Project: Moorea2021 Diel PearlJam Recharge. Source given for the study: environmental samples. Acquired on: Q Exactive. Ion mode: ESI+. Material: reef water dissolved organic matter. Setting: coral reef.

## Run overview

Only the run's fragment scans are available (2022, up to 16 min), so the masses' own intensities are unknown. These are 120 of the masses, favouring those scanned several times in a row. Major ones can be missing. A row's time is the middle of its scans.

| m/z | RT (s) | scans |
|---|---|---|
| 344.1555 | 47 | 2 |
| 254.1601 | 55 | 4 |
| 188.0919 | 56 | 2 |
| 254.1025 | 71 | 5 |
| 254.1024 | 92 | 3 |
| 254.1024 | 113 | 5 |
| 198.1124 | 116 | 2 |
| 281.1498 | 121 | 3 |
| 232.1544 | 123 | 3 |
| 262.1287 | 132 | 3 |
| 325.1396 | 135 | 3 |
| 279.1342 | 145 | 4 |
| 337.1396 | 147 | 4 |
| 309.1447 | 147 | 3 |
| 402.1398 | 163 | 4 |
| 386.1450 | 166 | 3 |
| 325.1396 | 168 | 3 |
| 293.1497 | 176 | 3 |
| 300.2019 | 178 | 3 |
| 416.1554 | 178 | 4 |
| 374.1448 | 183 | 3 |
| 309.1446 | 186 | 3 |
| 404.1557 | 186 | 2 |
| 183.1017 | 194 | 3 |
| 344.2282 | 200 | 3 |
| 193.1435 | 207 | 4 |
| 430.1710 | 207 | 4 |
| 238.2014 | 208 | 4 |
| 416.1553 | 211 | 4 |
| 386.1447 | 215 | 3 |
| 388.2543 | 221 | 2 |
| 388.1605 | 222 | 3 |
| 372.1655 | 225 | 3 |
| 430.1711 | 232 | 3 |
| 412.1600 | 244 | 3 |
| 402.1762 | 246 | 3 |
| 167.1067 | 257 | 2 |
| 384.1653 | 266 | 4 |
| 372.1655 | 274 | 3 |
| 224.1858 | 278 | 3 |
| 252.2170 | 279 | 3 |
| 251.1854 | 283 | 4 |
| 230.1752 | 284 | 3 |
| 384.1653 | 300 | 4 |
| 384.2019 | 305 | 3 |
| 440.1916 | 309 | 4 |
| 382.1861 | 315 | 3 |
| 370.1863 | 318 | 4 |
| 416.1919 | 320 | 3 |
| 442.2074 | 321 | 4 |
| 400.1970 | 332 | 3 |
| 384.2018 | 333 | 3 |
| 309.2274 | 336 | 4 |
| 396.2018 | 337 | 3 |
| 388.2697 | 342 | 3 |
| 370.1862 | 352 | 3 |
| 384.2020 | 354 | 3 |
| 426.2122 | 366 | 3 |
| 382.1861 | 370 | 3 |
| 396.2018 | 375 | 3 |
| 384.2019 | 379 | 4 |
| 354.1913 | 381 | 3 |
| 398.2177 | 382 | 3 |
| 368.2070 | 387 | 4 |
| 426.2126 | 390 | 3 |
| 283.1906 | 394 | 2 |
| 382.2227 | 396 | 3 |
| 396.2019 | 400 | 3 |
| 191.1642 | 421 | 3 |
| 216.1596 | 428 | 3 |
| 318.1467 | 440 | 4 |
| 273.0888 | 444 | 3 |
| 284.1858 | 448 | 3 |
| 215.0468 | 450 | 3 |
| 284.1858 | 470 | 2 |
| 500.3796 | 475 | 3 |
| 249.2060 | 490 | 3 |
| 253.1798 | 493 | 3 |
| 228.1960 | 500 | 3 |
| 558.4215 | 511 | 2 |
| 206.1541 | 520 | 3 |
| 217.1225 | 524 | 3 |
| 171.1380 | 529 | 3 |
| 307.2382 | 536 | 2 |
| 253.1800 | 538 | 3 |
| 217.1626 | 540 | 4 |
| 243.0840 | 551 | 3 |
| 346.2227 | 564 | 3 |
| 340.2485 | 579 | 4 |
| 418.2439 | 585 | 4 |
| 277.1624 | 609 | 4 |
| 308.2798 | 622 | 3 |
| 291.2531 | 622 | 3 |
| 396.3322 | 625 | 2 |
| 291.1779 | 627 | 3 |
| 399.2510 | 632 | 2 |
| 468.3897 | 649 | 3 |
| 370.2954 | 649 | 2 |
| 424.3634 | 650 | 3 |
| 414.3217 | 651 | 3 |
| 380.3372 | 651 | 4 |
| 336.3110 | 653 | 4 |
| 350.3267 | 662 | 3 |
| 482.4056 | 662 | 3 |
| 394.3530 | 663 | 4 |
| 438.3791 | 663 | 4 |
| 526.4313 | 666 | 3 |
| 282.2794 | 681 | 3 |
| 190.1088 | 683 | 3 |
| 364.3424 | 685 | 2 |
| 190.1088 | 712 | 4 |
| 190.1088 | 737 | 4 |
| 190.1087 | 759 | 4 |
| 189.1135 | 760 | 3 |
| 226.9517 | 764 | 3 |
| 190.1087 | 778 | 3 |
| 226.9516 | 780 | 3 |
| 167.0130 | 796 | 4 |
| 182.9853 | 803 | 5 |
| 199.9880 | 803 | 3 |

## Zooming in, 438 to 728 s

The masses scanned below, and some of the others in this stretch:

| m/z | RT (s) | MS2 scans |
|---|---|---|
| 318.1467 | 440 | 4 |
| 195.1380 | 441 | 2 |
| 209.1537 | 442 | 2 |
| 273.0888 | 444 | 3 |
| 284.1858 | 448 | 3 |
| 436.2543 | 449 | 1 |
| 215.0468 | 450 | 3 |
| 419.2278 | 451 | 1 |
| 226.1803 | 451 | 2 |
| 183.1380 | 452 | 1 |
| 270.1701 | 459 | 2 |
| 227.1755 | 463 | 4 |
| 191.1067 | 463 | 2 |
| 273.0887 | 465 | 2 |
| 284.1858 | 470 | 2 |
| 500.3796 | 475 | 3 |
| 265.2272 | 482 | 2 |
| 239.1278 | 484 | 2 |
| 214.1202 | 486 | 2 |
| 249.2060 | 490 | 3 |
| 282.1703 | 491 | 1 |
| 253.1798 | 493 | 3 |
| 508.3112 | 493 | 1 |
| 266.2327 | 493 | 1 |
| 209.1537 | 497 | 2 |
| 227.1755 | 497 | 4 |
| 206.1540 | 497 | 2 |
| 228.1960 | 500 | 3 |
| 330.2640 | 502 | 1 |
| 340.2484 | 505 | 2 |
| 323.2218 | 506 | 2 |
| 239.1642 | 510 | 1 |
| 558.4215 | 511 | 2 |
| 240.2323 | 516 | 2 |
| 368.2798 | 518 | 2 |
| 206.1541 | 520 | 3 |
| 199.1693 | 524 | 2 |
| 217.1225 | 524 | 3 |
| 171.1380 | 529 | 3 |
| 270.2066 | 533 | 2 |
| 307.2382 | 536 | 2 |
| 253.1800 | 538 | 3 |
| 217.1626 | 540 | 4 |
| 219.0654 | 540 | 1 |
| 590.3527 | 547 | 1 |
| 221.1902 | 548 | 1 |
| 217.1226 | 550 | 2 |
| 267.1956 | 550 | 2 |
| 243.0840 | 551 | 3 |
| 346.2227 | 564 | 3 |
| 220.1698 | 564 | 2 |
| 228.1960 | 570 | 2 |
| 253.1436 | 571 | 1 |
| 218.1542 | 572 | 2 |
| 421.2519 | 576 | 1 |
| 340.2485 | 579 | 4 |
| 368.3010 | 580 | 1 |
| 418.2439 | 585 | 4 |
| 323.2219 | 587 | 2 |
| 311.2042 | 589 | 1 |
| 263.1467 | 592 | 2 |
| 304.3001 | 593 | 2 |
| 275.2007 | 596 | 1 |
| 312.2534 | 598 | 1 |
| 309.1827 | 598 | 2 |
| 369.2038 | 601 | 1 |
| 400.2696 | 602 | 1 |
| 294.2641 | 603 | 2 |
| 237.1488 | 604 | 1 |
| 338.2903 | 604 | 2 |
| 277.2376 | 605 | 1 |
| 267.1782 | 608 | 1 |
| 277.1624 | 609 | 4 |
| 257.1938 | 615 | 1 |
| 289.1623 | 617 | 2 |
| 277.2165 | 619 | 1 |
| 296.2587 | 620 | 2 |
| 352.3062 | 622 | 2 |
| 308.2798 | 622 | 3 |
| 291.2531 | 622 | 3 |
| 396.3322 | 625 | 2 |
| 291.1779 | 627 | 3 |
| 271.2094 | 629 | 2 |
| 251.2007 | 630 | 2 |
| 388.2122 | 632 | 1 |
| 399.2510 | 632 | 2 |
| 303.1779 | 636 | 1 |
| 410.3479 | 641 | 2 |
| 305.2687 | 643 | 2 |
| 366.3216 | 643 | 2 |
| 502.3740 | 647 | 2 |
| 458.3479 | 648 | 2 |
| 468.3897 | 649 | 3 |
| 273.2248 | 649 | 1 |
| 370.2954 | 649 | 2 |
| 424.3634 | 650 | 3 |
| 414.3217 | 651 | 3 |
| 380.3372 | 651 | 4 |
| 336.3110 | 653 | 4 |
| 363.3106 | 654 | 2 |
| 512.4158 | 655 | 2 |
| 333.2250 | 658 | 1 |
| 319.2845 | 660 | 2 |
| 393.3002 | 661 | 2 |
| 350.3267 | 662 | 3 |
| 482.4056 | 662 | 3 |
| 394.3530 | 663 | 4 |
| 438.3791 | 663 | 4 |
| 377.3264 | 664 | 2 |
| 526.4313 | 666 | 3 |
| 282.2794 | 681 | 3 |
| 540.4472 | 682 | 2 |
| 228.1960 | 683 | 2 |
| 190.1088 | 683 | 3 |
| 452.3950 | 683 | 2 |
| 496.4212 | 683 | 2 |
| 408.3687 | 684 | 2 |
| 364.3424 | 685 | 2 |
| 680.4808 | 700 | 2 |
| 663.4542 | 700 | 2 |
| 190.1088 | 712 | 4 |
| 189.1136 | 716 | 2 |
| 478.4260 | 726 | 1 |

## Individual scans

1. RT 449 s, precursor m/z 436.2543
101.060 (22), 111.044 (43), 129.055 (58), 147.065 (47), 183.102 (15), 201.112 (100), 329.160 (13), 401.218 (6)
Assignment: [M+NH4]+ of C20H34O9, probably (AA-BD)2 linear, O=C(O)CCCCC(=O)OCCCCOC(=O)CCCCC(=O)OCCCCO. Estimated probability 0.82. Class: Hydroxy acids and derivatives.
Possible structures for C20H34O9 [M+NH4]+ (probability): (AA-BD)2 linear, O=C(O)CCCCC(=O)OCCCCOC(=O)CCCCC(=O)OCCCCO: 0.82 | not listed: 0.18
Peaks: 401.218 C20H33O8+ (loss of H2O + NH3) | 201.112 C10H17O4+ | 183.102 C10H15O3+ | 147.065 C6H11O4+ (*OC(=O)CCCCC(=O)O) | 129.055 C6H9O3+ | 111.044 C6H7O2+ | 101.060 C5H9O2+ (*CCCCC(=O)O)

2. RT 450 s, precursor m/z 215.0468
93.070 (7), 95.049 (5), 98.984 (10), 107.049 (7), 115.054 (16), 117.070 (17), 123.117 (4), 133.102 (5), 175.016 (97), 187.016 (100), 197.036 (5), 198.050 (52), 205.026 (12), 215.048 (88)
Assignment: Ion C9H12O4P+, likely [M+H]+ of C9H11O4P; structure open. Estimated probability 0.90.
Peaks: 215.048 C9H12O4P+ (precursor) | 197.036 C9H10O3P+ (loss of H2O) | 187.016 C7H8O4P+ (loss of C2H4) | 175.016 C6H8O4P+ (loss of C3H4) | 117.070 C9H9+ (loss of H3PO4) | 115.054 C9H7+ | 107.049 C7H7O+ | 98.984 H4O4P+ | 95.049 C6H7O+ | 93.070 C7H9+

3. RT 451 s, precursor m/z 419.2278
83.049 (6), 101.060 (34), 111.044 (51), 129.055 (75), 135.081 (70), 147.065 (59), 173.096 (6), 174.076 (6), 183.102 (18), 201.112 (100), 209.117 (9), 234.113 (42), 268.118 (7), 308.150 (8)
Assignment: Elutes with scan 1, and together they fit one molecule, C20H34O9, as [M+NH4]+ there and [M+H]+ here. [M+H]+ of C20H34O9; best candidate, uncertain: (AA-BD)2 linear, O=C(O)CCCCC(=O)OCCCCOC(=O)CCCCC(=O)OCCCCO. Estimated probability 0.59.
Possible structures for C20H34O9 [M+H]+ (probability): (AA-BD)2 linear, O=C(O)CCCCC(=O)OCCCCOC(=O)CCCCC(=O)OCCCCO: 0.59 | not listed: 0.41
Peaks: 209.117 C12H17O3+ | 201.112 C10H17O4+ | 183.102 C10H15O3+ | 173.096 C12H13O+ | 147.065 C6H11O4+ | 135.081 C9H11O+ | 129.055 C6H9O3+ | 111.044 C6H7O2+ | 101.060 C5H9O2+ | 83.049 C5H7O+

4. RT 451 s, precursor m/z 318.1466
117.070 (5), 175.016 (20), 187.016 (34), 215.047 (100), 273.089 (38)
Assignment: Mass differences fit C2H7N to 273.089. Candidate ion formulas, none certain: C14H25NO5P+, score 0.49; C19H21NNaO2+, score 0.11. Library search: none.

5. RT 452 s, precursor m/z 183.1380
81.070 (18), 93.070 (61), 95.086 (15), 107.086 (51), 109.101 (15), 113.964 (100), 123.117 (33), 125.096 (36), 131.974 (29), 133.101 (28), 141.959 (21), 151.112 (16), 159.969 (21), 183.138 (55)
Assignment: Ion formula C11H19O2+; adduct and structure open. Estimated probability 1.00.
Peaks: 183.138 C11H19O2+ (precursor) | 151.112 C10H15O+ (loss of CH4O) | 133.101 C10H13+ | 125.096 C8H13O+ (loss of C3H6O) | 123.117 C9H15+ (loss of C2H4O2) | 109.101 C8H13+ (loss of C3H6O2) | 107.086 C8H11+ (loss of C3H8O2) | 95.086 C7H11+ (loss of C4H8O2) | 93.070 C7H9+ (loss of C4H10O2) | 81.070 C6H9+

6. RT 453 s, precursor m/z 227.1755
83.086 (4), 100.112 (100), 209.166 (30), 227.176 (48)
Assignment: [M+H]+ of C12H22N2O2; best candidate, uncertain: 1,8-diazacyclotetradecane-2,7-dione, O=C1CCCCC(=O)NCCCCCCN1. Estimated probability 0.65.
Possible structures for C12H22N2O2 [M+H]+ (probability): 1,8-diazacyclotetradecane-2,7-dione, O=C1CCCCC(=O)NCCCCCCN1: 0.65 | not listed: 0.35
Peaks: 227.176 C12H23N2O2+ (precursor) | 209.166 C12H21N2O+ (loss of H2O) | 100.112 C6H14N+ | 83.086 C6H11+

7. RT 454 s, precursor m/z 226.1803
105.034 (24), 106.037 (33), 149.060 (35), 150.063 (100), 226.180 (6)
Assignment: Ion formula C13H24NO2+; adduct and structure open. A better scan would help confirm this. Much of the strong signal is not assigned to this ion.

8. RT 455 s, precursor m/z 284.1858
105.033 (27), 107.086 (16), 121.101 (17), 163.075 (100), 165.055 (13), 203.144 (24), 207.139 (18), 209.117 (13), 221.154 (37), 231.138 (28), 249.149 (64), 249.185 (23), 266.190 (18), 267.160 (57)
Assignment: Ion C15H26NO4+, likely [M+NH4]+ of C15H22O4; structure open. Estimated probability 0.95.
Peaks: 267.160 C15H23O4+ (loss of NH3) | 249.149 C15H21O3+ (loss of H2O + NH3) | 231.138 C15H19O2+ (loss of 2 H2O + NH3) | 221.154 C14H21O2+ (loss of CH5NO2) | 209.117 C12H17O3+ (loss of C3H9NO) | 207.139 C13H19O2+ (loss of C2H7NO2) | 203.144 C14H19O+ | 121.101 C9H13+ | 107.086 C8H11+ | 105.033 C7H5O+

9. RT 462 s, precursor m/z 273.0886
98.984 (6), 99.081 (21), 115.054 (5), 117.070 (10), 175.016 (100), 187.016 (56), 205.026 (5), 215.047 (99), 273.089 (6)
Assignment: Tentative composition C12H18O5P+. Estimated probability 0.78.
Peaks: 273.089 C12H18O5P+ (precursor) | 215.047 C9H12O4P+ (loss of C3H6O) | 205.026 C7H10O5P+ (loss of C5H8) | 187.016 C7H8O4P+ (loss of C5H10O) | 175.016 C6H8O4P+ (loss of C6H10O) | 117.070 C9H9+ | 115.054 C9H7+ | 99.081 C6H11O+ | 98.984 H4O4P+

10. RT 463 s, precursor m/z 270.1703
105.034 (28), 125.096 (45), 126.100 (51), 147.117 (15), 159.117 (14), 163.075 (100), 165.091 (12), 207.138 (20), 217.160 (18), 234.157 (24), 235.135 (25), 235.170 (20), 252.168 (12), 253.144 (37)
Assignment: Ion C14H24NO4+, likely [M+NH4]+ of C14H20O4; structure open.

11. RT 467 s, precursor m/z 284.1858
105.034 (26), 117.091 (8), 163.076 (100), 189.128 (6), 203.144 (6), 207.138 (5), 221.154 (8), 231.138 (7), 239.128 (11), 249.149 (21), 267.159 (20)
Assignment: Ion C15H26NO4+, likely [M+NH4]+ of C15H22O4; structure open. Much of the strong signal is not assigned to this ion.

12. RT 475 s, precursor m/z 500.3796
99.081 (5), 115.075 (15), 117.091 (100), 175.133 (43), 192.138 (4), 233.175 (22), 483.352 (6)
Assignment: [M+NH4]+ of C24H50O9, probably PPG (8), CC(O)COC(C)COC(C)COC(C)COC(C)COC(C)COC(C)COC(C)CO. Estimated probability 0.77. Class: Organooxygen compounds.
Possible structures for C24H50O9 [M+NH4]+ (probability): PPG (8), CC(O)COC(C)COC(C)COC(C)COC(C)COC(C)COC(C)COC(C)CO: 0.77 | OCCCOCCCOCCCOCCCOCCCOCCCOCCCOCCCO: 0.05 | CC(O)COC(C)COC(C)COC(C)COCC(C)OCC(C)OCC(C)OCC(C)O: 0.04 | not listed: 0.14
Peaks: 483.352 C24H51O9+ (loss of NH3) | 233.175 C12H25O4+ | 192.138 C12H18NO+ | 175.133 C9H19O3+ | 117.091 C6H13O2+ | 115.075 C6H11O2+ | 99.081 C6H11O+

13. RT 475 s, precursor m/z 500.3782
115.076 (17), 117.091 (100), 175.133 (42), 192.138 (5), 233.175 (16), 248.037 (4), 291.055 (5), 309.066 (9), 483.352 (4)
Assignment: [M+NH4]+ of C24H50O9, probably PPG (8), CC(O)COC(C)COC(C)COC(C)COC(C)COC(C)COC(C)COC(C)CO. Estimated probability 0.75. Class: Organooxygen compounds.
Possible structures for C24H50O9 [M+NH4]+ (probability): PPG (8), CC(O)COC(C)COC(C)COC(C)COC(C)COC(C)COC(C)COC(C)CO: 0.75 | OCCCOCCCOCCCOCCCOCCCOCCCOCCCOCCCO: 0.05 | CC(O)COC(C)COC(C)COC(C)COCC(C)OCC(C)OCC(C)OCC(C)O: 0.04 | not listed: 0.16
Peaks: 483.352 C24H51O9+ (loss of NH3) | 233.175 C12H25O4+ | 192.138 C12H18NO+ | 175.133 C9H19O3+ | 117.091 C6H13O2+ | 115.076 C6H11O2+

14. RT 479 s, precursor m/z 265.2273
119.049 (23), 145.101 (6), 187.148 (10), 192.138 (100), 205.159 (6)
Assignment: Candidate ion formulas, none certain: C16H29N2O+, score 0.54. Top candidate: [M+H]+ of C16H28N2O. If C16H29N2O+: assigned ions: 205.159 C14H21O+, 192.138 C12H18NO+, 187.148 C14H19+, 145.101 C11H13+, 119.049 C8H7O+. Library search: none.

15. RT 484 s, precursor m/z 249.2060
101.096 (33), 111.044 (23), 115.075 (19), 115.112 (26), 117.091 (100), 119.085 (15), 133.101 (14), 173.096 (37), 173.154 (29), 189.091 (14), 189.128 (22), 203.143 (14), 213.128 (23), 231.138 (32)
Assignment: Ion C13H29O4+, likely [M+H]+ of C13H28O4; structure open. Estimated probability 0.89. Class: Organooxygen compounds.
Peaks: 173.154 C10H21O2+ (loss of C3H8O2) | 133.101 C10H13+ | 119.085 C9H11+ | 117.091 C6H13O2+ | 115.112 C7H15O+ | 115.075 C6H11O2+ | 101.096 C6H13O+

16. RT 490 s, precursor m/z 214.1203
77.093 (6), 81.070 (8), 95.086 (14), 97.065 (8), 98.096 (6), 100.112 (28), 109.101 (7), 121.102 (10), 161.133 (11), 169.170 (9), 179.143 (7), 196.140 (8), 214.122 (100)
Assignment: Tentative composition C12H17NNaO+. A better scan would help confirm this. Estimated probability 0.79.
Peaks: 214.122 C12H17NNaO+ (precursor) | 161.133 C12H17+ (loss of NNaO) | 121.102 C9H13+ (loss of C3H4NNaO) | 109.101 C8H13+ | 100.112 C6H14N+ | 98.096 C6H12N+ | 97.065 C6H9O+ | 95.086 C7H11+ | 81.070 C6H9+

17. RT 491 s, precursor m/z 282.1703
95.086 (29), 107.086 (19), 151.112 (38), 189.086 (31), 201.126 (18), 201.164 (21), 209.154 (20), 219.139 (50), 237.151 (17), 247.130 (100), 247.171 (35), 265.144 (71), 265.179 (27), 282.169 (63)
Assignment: Ion formula C15H24NO4+; adduct and structure open. Estimated probability 0.99.
Peaks: 282.169 C15H24NO4+ (precursor) | 265.144 C15H21O4+ (loss of NH3) | 219.139 C14H19O2+ (loss of CH5NO2) | 209.154 C13H21O2+ (loss of C2H3NO2) | 151.112 C10H15O+ | 107.086 C8H11+ | 95.086 C7H11+

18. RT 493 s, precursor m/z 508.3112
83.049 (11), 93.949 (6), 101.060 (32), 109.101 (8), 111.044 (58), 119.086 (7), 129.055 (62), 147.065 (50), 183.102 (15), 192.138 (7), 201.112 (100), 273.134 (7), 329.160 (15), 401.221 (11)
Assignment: [M+NH4]+ of C24H42O10, probably O=C(CCCCC(=O)OCCCCOC(=O)CCCCC(=O)OCCCCO)OCCCCO. Estimated probability 0.77. Class: Carboxylic acids and derivatives.
Possible structures for C24H42O10 [M+NH4]+ (probability): O=C(CCCCC(=O)OCCCCOC(=O)CCCCC(=O)OCCCCO)OCCCCO: 0.77 | not listed: 0.23
Peaks: 273.134 C13H21O6+ | 201.112 C10H17O4+ (*C(=O)CCCCC(=O)OCCCCO) | 192.138 C12H18NO+ | 183.102 C10H15O3+ | 147.065 C6H11O4+ | 129.055 C6H9O3+ | 119.086 C9H11+ | 111.044 C6H7O2+ | 109.101 C8H13+ | 101.060 C5H9O2+ | 83.049 C5H7O+

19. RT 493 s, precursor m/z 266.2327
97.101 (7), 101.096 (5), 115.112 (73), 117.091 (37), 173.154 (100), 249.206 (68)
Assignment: Comes out with scan 15, and the two masses fit one molecule, C13H28O4, as [M+H]+ there and [M+NH4]+ here. [M+NH4]+ of C13H28O4, probably Tri(propylene glycol) butyl ether, CCCCOCC(C)OCC(C)OCC(C)O. Estimated probability 0.71. Class: Organooxygen compounds.
Possible structures for C13H28O4 [M+NH4]+ (probability): Tri(propylene glycol) butyl ether, CCCCOCC(C)OCC(C)OCC(C)O: 0.71 | 3-[3-(3-butoxypropoxy)propoxy]propan-1-ol, CCCCOCCCOCCCOCCCO: 0.08 | not listed: 0.21
Peaks: 249.206 C13H29O4+ (loss of NH3) | 173.154 C10H21O2+ (*C(C)COC(C)COCCCC) | 117.091 C6H13O2+ (*CC(C)OCC(C)O) | 115.112 C7H15O+ (*C(C)COCCCC) | 101.096 C6H13O+ | 97.101 C7H13+

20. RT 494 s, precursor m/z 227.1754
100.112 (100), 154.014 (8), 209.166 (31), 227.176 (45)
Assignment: [M+H]+ of C12H22N2O2; best candidate, uncertain: 1,8-diazacyclotetradecane-2,7-dione, O=C1CCCCC(=O)NCCCCCCN1. Estimated probability 0.64.
Possible structures for C12H22N2O2 [M+H]+ (probability): 1,8-diazacyclotetradecane-2,7-dione, O=C1CCCCC(=O)NCCCCCCN1: 0.64 | not listed: 0.36
Peaks: 227.176 C12H23N2O2+ (precursor) | 209.166 C12H21N2O+ (loss of H2O) | 100.112 C6H14N+

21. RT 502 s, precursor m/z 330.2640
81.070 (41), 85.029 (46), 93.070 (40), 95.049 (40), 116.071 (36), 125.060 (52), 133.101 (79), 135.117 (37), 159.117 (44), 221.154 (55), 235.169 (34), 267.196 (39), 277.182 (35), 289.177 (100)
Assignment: Tentative composition C18H36NO4+. Estimated probability 0.72.
Peaks: 267.196 C16H27O3+ | 235.169 C15H23O2+ | 159.117 C12H15+ | 135.117 C10H15+ | 133.101 C10H13+ | 125.060 C7H9O2+ | 95.049 C6H7O+ | 93.070 C7H9+ | 85.029 C4H5O2+ | 81.070 C6H9+

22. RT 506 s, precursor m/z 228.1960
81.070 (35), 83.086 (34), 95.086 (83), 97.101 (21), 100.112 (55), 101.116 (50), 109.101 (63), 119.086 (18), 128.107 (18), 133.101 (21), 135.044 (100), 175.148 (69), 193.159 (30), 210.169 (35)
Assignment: Ion C13H26NO2+, likely [M+H]+ of C13H25NO2; structure open. Estimated probability 0.92. Class: Fatty Acyls.
Possible structures for C13H25NO2 [M+H]+ (probability): 13-aminotridec-8-enoic acid, NCCCCC=CCCCCCCC(=O)O: 0.37 | not listed: 0.63
Peaks: 193.159 C13H21O+ (loss of H2O + NH3) | 175.148 C13H19+ (loss of 2 H2O + NH3) | 133.101 C10H13+ | 128.107 C7H14NO+ | 119.086 C9H11+ | 109.101 C8H13+ | 100.112 C6H14N+ | 97.101 C7H13+ | 95.086 C7H11+ | 83.086 C6H11+ | 81.070 C6H9+

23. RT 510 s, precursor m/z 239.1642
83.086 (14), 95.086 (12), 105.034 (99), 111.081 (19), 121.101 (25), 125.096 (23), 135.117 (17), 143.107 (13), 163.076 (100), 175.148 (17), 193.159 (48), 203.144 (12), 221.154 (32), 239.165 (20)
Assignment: Ion C14H23O3+, likely [M+H]+ of C14H22O3; structure open. Estimated probability 0.75.
Peaks: 239.165 C14H23O3+ (precursor) | 221.154 C14H21O2+ (loss of H2O) | 203.144 C14H19O+ (loss of 2 H2O) | 193.159 C13H21O+ (loss of CH2O2) | 175.148 C13H19+ (loss of CH2O2 + H2O) | 143.107 C8H15O2+ (loss of C6H8O) | 135.117 C10H15+ | 125.096 C8H13O+ | 121.101 C9H13+ | 111.081 C7H11O+ | 105.034 C7H5O+ | 95.086 C7H11+ | 83.086 C6H11+

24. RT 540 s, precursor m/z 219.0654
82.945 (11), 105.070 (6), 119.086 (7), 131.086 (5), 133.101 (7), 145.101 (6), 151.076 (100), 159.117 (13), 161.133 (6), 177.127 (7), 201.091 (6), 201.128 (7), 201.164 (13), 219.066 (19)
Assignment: Tentative composition C12H11O4+. May be an in-source fragment. Estimated probability 0.67.
Peaks: 219.066 C12H11O4+ (precursor) | 131.086 C10H11+ (loss of C2O4) | 119.086 C9H11+ (loss of C3O4) | 105.070 C8H9+

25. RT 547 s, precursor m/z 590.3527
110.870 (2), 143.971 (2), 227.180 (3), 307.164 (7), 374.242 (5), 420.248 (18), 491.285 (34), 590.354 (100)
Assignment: Ion C28H49N5NaO7+, likely [M+Na]+ of C28H49N5O7; structure open. Estimated probability 0.72.
Peaks: 590.354 C28H49N5NaO7+ (precursor) | 491.285 C23H40N4NaO6+ (loss of C5H9NO) | 420.248 C20H35N3NaO5+ | 374.242 C19H33N3NaO3+ | 227.180 C17H23+

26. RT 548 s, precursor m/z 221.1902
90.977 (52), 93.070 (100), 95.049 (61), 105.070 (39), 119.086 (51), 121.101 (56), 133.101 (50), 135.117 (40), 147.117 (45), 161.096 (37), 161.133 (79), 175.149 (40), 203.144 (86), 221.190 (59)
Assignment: Ion C15H25O+, likely [M+H]+ of C15H24O; structure open. Estimated probability 0.78.
Peaks: 221.190 C15H25O+ (precursor) | 175.149 C13H19+ (loss of C2H6O) | 161.133 C12H17+ (loss of C3H8O) | 147.117 C11H15+ (loss of C4H10O) | 135.117 C10H15+ (loss of C5H10O) | 133.101 C10H13+ (loss of C5H12O) | 121.101 C9H13+ | 119.086 C9H11+ | 105.070 C8H9+ | 95.049 C6H7O+ | 93.070 C7H9+

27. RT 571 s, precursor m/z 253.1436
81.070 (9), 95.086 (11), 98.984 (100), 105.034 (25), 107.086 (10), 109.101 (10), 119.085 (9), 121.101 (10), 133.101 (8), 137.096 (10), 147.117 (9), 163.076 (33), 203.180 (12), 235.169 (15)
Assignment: Ion C14H21O4+, likely [M+H]+ of C14H20O4; structure open.

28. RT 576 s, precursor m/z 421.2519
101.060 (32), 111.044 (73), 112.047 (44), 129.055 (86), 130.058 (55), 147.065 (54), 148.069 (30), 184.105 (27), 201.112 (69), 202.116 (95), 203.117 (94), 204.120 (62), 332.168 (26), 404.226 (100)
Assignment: Likely magnesium adduct ion: MgC18H39NO8+. Estimated probability 0.69.

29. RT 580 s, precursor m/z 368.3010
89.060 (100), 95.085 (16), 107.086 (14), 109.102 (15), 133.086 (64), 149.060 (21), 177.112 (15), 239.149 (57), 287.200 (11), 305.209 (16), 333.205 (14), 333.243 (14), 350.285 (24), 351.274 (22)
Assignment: Mass differences fit NH3 to 351.274. Fragments with one fitting formula: 133.086 C6H13O3+, 109.102 C8H13+, 107.086 C8H11+, 95.085 C7H11+, 89.060 C4H9O2+. Often a marker: 133.086 (polyethylene glycol unit), 89.060 (polyethylene glycol unit); isomers are possible. No formula scored well. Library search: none.

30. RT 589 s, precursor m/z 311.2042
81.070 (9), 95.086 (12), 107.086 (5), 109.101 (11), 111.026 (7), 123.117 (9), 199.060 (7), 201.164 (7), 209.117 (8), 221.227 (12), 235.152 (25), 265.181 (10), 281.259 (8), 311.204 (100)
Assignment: Fragments with one fitting formula: 123.117 C9H15+, 109.101 C8H13+, 107.086 C8H11+, 95.086 C7H11+, 81.070 C6H9+. Candidate ion formulas, none certain: C18H31O2S+, score 0.30. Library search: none.

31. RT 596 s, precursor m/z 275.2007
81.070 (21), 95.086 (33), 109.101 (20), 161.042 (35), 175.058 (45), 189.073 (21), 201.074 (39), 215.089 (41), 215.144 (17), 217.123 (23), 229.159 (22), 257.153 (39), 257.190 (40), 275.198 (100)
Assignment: Ion formula C18H27O2+; adduct and structure open. Estimated probability 1.00.
Peaks: 275.198 C18H27O2+ (precursor) | 257.190 C18H25O+ (loss of H2O) | 229.159 C16H21O+ (loss of C2H6O) | 217.123 C14H17O2+ (loss of C4H10) | 215.144 C15H19O+ (loss of C3H8O) | 109.101 C8H13+ | 95.086 C7H11+ | 81.070 C6H9+

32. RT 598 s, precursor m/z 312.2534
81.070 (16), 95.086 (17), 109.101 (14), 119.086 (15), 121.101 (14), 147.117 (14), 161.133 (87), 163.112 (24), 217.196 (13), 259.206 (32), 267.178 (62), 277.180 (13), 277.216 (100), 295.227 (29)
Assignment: Ion C18H34NO3+, likely [M+NH4]+ of C18H30O3; structure open. Estimated probability 0.76.
Peaks: 295.227 C18H31O3+ (loss of NH3) | 277.216 C18H29O2+ (loss of H2O + NH3) | 259.206 C18H27O+ (loss of 2 H2O + NH3) | 217.196 C16H25+ | 163.112 C11H15O+ | 161.133 C12H17+ | 147.117 C11H15+ | 121.101 C9H13+ | 119.086 C9H11+ | 109.101 C8H13+ | 95.086 C7H11+ | 81.070 C6H9+

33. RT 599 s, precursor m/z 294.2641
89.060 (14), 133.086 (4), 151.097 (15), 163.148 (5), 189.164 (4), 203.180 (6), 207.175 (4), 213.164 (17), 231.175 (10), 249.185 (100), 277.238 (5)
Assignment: Ion C15H36NO4+, likely [M+NH4]+ of C15H32O4; structure open. Much of the strong signal is not assigned to this ion.

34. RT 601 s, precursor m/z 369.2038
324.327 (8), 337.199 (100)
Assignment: Ion formula C21H30NaO4+; adduct and structure open. Another ion of the same compound would help confirm this. Much of the strong signal is not assigned to this ion.

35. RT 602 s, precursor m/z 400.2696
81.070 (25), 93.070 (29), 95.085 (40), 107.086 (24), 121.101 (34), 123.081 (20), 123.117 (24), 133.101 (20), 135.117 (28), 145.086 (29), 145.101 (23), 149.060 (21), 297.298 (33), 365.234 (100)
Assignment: Ion C21H38NO6+, likely [M+NH4]+ of C21H34O6; structure open. Estimated probability 0.88.
Peaks: 149.060 C9H9O2+ | 145.101 C11H13+ | 145.086 C7H13O3+ | 135.117 C10H15+ | 133.101 C10H13+ | 123.117 C9H15+ | 123.081 C8H11O+ | 121.101 C9H13+ | 107.086 C8H11+ | 95.085 C7H11+ | 93.070 C7H9+ | 81.070 C6H9+

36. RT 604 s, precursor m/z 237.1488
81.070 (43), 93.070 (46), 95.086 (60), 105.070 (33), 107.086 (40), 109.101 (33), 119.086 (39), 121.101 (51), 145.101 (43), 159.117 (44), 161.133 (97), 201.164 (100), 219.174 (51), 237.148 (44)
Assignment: Ion formula C14H21O3+; adduct and structure open. Estimated probability 1.00.
Peaks: 237.148 C14H21O3+ (precursor) | 161.133 C12H17+ (loss of C2H4O3) | 159.117 C12H15+ (loss of C2H6O3) | 145.101 C11H13+ (loss of C3H8O3) | 121.101 C9H13+ | 119.086 C9H11+ | 109.101 C8H13+ | 107.086 C8H11+ | 105.070 C8H9+ | 95.086 C7H11+ | 93.070 C7H9+ | 81.070 C6H9+

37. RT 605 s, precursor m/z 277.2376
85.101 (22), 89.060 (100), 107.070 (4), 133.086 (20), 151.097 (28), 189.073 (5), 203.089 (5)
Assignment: Comes out with scan 33, and the two masses fit one molecule, C15H32O4, as [M+NH4]+ there and [M+H]+ here. [M+H]+ of C15H32O4, probably 2-[2-(2-nonoxyethoxy)ethoxy]ethanol, CCCCCCCCCOCCOCCOCCO. Estimated probability 0.74. Class: Organooxygen compounds.
Possible structures for C15H32O4 [M+H]+ (probability): 2-[2-(2-nonoxyethoxy)ethoxy]ethanol, CCCCCCCCCOCCOCCOCCO: 0.74 | 2-[2-[2-(2-methyloctoxy)ethoxy]ethoxy]ethanol, CCCCCCC(C)COCCOCCOCCO: 0.03 | not listed: 0.23
Peaks: 151.097 C6H15O4+ (*OCCOCCOCCO) | 107.070 C4H11O3+ (*OCCOCCO) | 85.101 C6H13+ (*CCCCCC)

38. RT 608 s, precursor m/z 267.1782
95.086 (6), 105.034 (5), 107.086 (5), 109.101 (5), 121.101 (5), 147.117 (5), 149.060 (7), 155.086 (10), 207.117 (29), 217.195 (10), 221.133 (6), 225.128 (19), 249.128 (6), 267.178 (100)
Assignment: Fragments with one fitting formula: 147.117 C11H15+, 121.101 C9H13+, 109.101 C8H13+, 107.086 C8H11+, 95.086 C7H11+. No formula scored well. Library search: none.

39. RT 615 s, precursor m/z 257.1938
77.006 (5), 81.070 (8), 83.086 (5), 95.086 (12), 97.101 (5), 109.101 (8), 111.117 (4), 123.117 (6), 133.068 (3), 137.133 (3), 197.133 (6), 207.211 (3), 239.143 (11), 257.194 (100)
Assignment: Ion C15H29OS+, likely [M+H]+ of C15H28OS; structure open. Estimated probability 0.85.
Peaks: 257.194 C15H29OS+ (precursor) | 207.211 C15H27+ (loss of H2OS) | 137.133 C10H17+ | 133.068 C6H13OS+ | 123.117 C9H15+ | 111.117 C8H15+ | 109.101 C8H13+ | 97.101 C7H13+ | 95.086 C7H11+ | 83.086 C6H11+ | 81.070 C6H9+ | 77.006 C2H5OS+

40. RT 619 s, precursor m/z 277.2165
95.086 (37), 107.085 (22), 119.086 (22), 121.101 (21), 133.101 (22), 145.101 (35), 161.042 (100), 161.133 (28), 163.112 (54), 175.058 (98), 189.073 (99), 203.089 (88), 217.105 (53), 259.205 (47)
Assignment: Ion formula C18H29O2+; adduct and structure open. May be an in-source fragment.

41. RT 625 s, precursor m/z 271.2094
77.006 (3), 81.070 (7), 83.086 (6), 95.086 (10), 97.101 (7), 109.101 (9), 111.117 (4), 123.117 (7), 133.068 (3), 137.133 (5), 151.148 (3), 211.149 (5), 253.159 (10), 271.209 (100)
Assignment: Ion C16H31OS+, likely [M+H]+ of C16H30OS; structure open. Estimated probability 0.84.
Peaks: 271.209 C16H31OS+ (precursor) | 151.148 C11H19+ | 137.133 C10H17+ | 133.068 C6H13OS+ | 123.117 C9H15+ | 111.117 C8H15+ | 109.101 C8H13+ | 97.101 C7H13+ | 95.086 C7H11+ | 83.086 C6H11+ | 81.070 C6H9+ | 77.006 C2H5OS+

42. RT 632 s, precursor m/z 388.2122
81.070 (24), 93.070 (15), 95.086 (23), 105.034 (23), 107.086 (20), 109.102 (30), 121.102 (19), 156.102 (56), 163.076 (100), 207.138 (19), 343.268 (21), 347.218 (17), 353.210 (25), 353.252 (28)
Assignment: Tentative composition C22H30NO5+. Estimated probability 0.88.
Peaks: 207.138 C13H19O2+ | 163.076 C10H11O2+ | 156.102 C8H14NO2+ | 121.102 C9H13+ | 109.102 C8H13+ | 107.086 C8H11+ | 105.034 C7H5O+ | 95.086 C7H11+ | 93.070 C7H9+ | 81.070 C6H9+

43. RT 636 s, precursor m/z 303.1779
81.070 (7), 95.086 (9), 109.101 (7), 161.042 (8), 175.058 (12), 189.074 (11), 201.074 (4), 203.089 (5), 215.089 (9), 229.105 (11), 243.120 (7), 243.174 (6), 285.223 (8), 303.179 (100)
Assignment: Tentative composition C11H23N6O4+. This spectrum alone may not be enough to confirm it. Estimated probability 0.54.
Peaks: 303.179 C11H23N6O4+ (precursor) | 243.120 C8H15N6O3+ (loss of C3H8O) | 229.105 C7H13N6O3+ (loss of C4H10O) | 215.089 C6H11N6O3+ (loss of C5H12O) | 95.086 C7H11+ | 81.070 C6H9+

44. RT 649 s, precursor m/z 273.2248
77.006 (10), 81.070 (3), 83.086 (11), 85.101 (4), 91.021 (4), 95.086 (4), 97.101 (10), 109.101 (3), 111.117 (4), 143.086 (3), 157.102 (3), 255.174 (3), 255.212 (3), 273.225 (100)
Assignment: Ion C16H33OS+, likely [M+H]+ of C16H32OS; structure open. Estimated probability 0.88.
Peaks: 273.225 C16H33OS+ (precursor) | 111.117 C8H15+ | 109.101 C8H13+ | 97.101 C7H13+ | 95.086 C7H11+ | 91.021 C3H7OS+ | 85.101 C6H13+ | 83.086 C6H11+ | 81.070 C6H9+ | 77.006 C2H5OS+

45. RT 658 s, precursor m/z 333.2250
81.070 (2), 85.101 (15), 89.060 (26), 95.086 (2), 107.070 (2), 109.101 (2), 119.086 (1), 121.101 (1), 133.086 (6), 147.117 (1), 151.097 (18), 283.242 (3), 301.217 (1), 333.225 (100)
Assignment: Fragments with one fitting formula: 151.097 C6H15O4+, 147.117 C11H15+, 133.086 C6H13O3+, 109.101 C8H13+, 107.070 C4H11O3+, 95.086 C7H11+, 89.060 C4H9O2+, 85.101 C6H13+, 81.070 C6H9+. Often a marker: 133.086 (polyethylene glycol unit), 89.060 (polyethylene glycol unit); isomers are possible. No formula scored well. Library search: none.

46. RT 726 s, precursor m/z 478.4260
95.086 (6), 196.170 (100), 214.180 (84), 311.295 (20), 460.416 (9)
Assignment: Ion formula C30H56NO3+; adduct and structure open. Estimated probability 0.96. Class: Fatty Acyls.
Peaks: 460.416 C30H54NO2+ (loss of H2O) | 311.295 C20H39O2+ | 214.180 C12H24NO2+ | 196.170 C12H22NO+ | 95.086 C7H11+

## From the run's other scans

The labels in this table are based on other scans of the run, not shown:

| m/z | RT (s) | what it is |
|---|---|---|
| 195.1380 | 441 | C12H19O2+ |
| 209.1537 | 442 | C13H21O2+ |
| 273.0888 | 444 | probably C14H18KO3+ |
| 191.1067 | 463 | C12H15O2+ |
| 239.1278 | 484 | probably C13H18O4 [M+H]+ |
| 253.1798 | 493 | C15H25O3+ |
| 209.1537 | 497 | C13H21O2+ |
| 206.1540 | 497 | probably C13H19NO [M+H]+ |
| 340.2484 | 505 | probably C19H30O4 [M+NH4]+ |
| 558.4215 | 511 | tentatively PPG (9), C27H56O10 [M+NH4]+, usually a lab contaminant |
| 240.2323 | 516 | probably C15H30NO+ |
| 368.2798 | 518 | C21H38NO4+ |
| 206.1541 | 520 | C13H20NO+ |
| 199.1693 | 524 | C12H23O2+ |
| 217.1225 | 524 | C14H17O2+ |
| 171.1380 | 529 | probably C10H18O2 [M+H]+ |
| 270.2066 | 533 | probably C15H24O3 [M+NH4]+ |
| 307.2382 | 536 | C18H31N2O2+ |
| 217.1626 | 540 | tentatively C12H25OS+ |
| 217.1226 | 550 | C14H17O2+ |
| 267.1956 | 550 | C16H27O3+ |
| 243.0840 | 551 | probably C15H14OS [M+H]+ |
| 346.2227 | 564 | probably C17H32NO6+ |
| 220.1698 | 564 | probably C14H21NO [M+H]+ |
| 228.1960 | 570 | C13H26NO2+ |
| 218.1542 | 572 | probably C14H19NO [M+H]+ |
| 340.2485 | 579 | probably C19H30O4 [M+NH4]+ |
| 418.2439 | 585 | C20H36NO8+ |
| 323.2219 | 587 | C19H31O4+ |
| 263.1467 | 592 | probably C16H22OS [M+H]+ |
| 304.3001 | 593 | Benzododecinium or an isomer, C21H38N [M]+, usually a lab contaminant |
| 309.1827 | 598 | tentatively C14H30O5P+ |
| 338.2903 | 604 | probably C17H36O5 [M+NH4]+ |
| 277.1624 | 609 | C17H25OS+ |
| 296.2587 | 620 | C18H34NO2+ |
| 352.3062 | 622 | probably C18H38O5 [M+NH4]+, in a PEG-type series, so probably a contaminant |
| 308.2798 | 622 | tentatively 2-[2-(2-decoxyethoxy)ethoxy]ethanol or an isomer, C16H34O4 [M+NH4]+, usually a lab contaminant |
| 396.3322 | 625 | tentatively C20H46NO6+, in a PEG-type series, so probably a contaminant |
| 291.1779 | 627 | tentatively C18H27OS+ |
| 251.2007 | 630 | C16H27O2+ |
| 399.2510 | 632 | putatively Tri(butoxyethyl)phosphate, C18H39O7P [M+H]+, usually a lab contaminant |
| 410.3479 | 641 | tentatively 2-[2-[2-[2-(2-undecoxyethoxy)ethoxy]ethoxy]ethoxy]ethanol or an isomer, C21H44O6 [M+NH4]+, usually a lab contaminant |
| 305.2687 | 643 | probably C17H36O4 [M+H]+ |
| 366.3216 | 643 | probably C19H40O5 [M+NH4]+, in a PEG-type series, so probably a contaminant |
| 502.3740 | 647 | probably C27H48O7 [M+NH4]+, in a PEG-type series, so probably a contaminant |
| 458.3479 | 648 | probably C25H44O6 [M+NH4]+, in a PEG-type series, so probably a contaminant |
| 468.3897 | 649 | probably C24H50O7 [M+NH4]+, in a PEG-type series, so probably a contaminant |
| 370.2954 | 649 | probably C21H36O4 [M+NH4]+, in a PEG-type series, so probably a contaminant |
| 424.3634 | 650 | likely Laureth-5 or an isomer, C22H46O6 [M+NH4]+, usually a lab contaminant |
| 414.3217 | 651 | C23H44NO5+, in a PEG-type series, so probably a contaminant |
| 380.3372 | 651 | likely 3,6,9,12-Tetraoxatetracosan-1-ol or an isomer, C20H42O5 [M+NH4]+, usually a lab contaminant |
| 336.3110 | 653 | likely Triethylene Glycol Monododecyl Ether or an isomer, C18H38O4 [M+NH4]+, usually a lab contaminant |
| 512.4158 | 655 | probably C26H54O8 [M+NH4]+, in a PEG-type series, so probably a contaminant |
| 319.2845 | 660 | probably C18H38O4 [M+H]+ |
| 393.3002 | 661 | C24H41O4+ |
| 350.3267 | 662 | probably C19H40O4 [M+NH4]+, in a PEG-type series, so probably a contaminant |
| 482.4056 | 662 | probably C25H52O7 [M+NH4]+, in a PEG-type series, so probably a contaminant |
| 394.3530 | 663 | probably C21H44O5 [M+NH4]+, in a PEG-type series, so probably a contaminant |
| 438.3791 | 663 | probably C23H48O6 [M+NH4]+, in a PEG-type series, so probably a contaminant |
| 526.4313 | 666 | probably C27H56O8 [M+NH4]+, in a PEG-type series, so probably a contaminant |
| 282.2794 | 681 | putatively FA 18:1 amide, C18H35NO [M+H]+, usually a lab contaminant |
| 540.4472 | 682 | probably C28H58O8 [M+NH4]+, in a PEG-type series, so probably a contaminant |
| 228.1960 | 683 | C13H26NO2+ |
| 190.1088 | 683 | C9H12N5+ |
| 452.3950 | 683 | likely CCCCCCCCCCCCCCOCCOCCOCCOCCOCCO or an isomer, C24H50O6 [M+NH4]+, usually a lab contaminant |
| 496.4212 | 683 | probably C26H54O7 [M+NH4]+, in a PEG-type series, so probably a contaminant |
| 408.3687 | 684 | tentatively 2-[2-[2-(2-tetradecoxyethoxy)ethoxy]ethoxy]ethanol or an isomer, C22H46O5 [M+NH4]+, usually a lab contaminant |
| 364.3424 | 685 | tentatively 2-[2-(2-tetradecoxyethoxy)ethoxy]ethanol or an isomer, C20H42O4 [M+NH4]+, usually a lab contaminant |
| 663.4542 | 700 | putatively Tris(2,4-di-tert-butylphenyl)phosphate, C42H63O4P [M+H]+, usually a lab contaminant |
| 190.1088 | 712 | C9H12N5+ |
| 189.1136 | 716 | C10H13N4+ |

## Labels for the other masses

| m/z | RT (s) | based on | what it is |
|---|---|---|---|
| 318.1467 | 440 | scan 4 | not assigned |
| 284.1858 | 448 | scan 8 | probably C15H22O4 [M+NH4]+ |
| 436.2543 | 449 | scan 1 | likely (AA-BD)2 linear, C20H34O9 [M+NH4]+, usually a lab contaminant |
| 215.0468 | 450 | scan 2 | probably C9H11O4P [M+H]+ |
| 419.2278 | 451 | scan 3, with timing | probably [M+H]+ of the molecule that gives 436.2543 (likely (AA-BD)2 linear), usually a lab contaminant |
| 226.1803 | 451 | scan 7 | probably C13H24NO2+ (the spectrum may be mixed) |
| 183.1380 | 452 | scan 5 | C11H19O2+ |
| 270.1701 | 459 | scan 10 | probably C14H20O4 [M+NH4]+ |
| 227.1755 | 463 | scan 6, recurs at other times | tentatively 1,8-diazacyclotetradecane-2,7-dione, C12H22N2O2 [M+H]+, usually a lab contaminant (perhaps background, or a peak's tail) |
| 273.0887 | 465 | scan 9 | tentatively C12H18O5P+ |
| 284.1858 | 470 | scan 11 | probably C15H22O4 [M+NH4]+ (the spectrum may be mixed) |
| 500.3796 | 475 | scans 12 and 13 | likely PPG (8), C24H50O9 [M+NH4]+, usually a lab contaminant |
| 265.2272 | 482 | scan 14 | not assigned |
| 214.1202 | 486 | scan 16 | tentatively C12H17NNaO+ |
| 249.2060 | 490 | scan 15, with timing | probably [M+H]+ of the molecule that gives 266.2327 (likely Tri(propylene glycol) butyl ether), usually a lab contaminant |
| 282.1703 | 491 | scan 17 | C15H24NO4+ |
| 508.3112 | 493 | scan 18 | likely O=C(CCCCC(=O)OCCCCOC(=O)CCCCC(=O)OCCCCO)OCCCCO, C24H42O10 [M+NH4]+, usually a lab contaminant |
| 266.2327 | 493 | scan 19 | likely Tri(propylene glycol) butyl ether, C13H28O4 [M+NH4]+, usually a lab contaminant |
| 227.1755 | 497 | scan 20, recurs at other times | tentatively 1,8-diazacyclotetradecane-2,7-dione, C12H22N2O2 [M+H]+, usually a lab contaminant (perhaps background, or a peak's tail) |
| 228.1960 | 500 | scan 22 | probably C13H25NO2 [M+H]+ |
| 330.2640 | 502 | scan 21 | tentatively C18H36NO4+ |
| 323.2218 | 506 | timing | probably [M+H]+ of the molecule that gives 340.2484 (C19H30O4) |
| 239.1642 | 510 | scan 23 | probably C14H22O3 [M+H]+ |
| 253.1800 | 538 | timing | probably [M+H]+ of the molecule that gives 270.2066 (C15H24O3) |
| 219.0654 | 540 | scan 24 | tentatively C12H11O4+ |
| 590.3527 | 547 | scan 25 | probably C28H49N5O7 [M+Na]+ |
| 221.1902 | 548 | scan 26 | probably C15H24O [M+H]+ |
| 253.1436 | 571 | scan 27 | probably C14H20O4 [M+H]+ |
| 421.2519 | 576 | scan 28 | probably a magnesium adduct ion |
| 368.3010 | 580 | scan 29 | not assigned |
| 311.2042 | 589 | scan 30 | not assigned |
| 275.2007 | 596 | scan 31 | C18H27O2+ |
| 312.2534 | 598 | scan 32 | probably C18H30O3 [M+NH4]+ |
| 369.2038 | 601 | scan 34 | probably C21H30NaO4+ (the spectrum may be mixed) |
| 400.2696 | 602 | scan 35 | probably C21H34O6 [M+NH4]+ |
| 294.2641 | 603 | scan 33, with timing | probably [M+NH4]+ of the molecule that gives 277.2376 (likely 2-[2-(2-nonoxyethoxy)ethoxy]ethanol), usually a lab contaminant |
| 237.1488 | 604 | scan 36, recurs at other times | C14H21O3+ (perhaps background, or a peak's tail) |
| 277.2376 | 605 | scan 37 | likely 2-[2-(2-nonoxyethoxy)ethoxy]ethanol, C15H32O4 [M+H]+, usually a lab contaminant |
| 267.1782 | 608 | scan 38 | not assigned |
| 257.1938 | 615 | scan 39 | probably C15H28OS [M+H]+ |
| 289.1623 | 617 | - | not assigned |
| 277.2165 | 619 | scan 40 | probably C18H29O2+ |
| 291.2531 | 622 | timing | probably [M+H]+ of the molecule that gives 308.2798 (tentatively 2-[2-(2-decoxyethoxy)ethoxy]ethanol or an isomer), usually a lab contaminant |
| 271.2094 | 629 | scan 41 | probably C16H30OS [M+H]+ |
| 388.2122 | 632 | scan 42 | tentatively C22H30NO5+ |
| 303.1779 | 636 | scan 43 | tentatively C11H23N6O4+ |
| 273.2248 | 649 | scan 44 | probably C16H32OS [M+H]+ |
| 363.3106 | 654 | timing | probably [M+H]+ of the molecule that gives 380.3372 (likely 3,6,9,12-Tetraoxatetracosan-1-ol or an isomer), usually a lab contaminant |
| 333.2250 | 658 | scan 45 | not assigned |
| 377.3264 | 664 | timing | probably [M+H]+ of the molecule that gives 394.3530 (C21H44O5), in a PEG-type series, so probably a contaminant |
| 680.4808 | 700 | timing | probably [M+NH4]+ of the molecule that gives 663.4542 (putatively Tris(2,4-di-tert-butylphenyl)phosphate), usually a lab contaminant |
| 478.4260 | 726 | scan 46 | C30H56NO3+ |

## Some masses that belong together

- At 449 s, 2 masses probably come from one molecule, likely (AA-BD)2 linear (C20H34O9), usually a lab contaminant: 436.2543 [M+NH4]+ and 419.2278 [M+H]+.
- At 493 s, 2 masses probably come from one molecule, likely Tri(propylene glycol) butyl ether (C13H28O4), usually a lab contaminant: 266.2327 [M+NH4]+ and 249.2060 [M+H]+.
- At 505 s, 2 masses probably come from one molecule, C19H30O4: 340.2484 [M+NH4]+ and 323.2218 [M+H]+.
- At 533 s, 2 masses probably come from one molecule, C15H24O3: 270.2066 [M+NH4]+ and 253.1800 [M+H]+.
- At 605 s, 2 masses probably come from one molecule, likely 2-[2-(2-nonoxyethoxy)ethoxy]ethanol (C15H32O4), usually a lab contaminant: 277.2376 [M+H]+ and 294.2641 [M+NH4]+.
- At 622 s, 2 masses probably come from one molecule, tentatively 2-[2-(2-decoxyethoxy)ethoxy]ethanol or an isomer (C16H34O4), usually a lab contaminant: 308.2798 [M+NH4]+ and 291.2531 [M+H]+.
- At 651 s, 2 masses probably come from one molecule, likely 3,6,9,12-Tetraoxatetracosan-1-ol or an isomer (C20H42O5), usually a lab contaminant: 380.3372 [M+NH4]+ and 363.3106 [M+H]+.
- At 663 s, 2 masses probably come from one molecule, C21H44O5, in a PEG-type series, so probably a contaminant: 394.3530 [M+NH4]+ and 377.3264 [M+H]+.
- At 700 s, 2 masses probably come from one molecule, putatively Tris(2,4-di-tert-butylphenyl)phosphate (C42H63O4P), usually a lab contaminant: 663.4542 [M+H]+ and 680.4808 [M+NH4]+.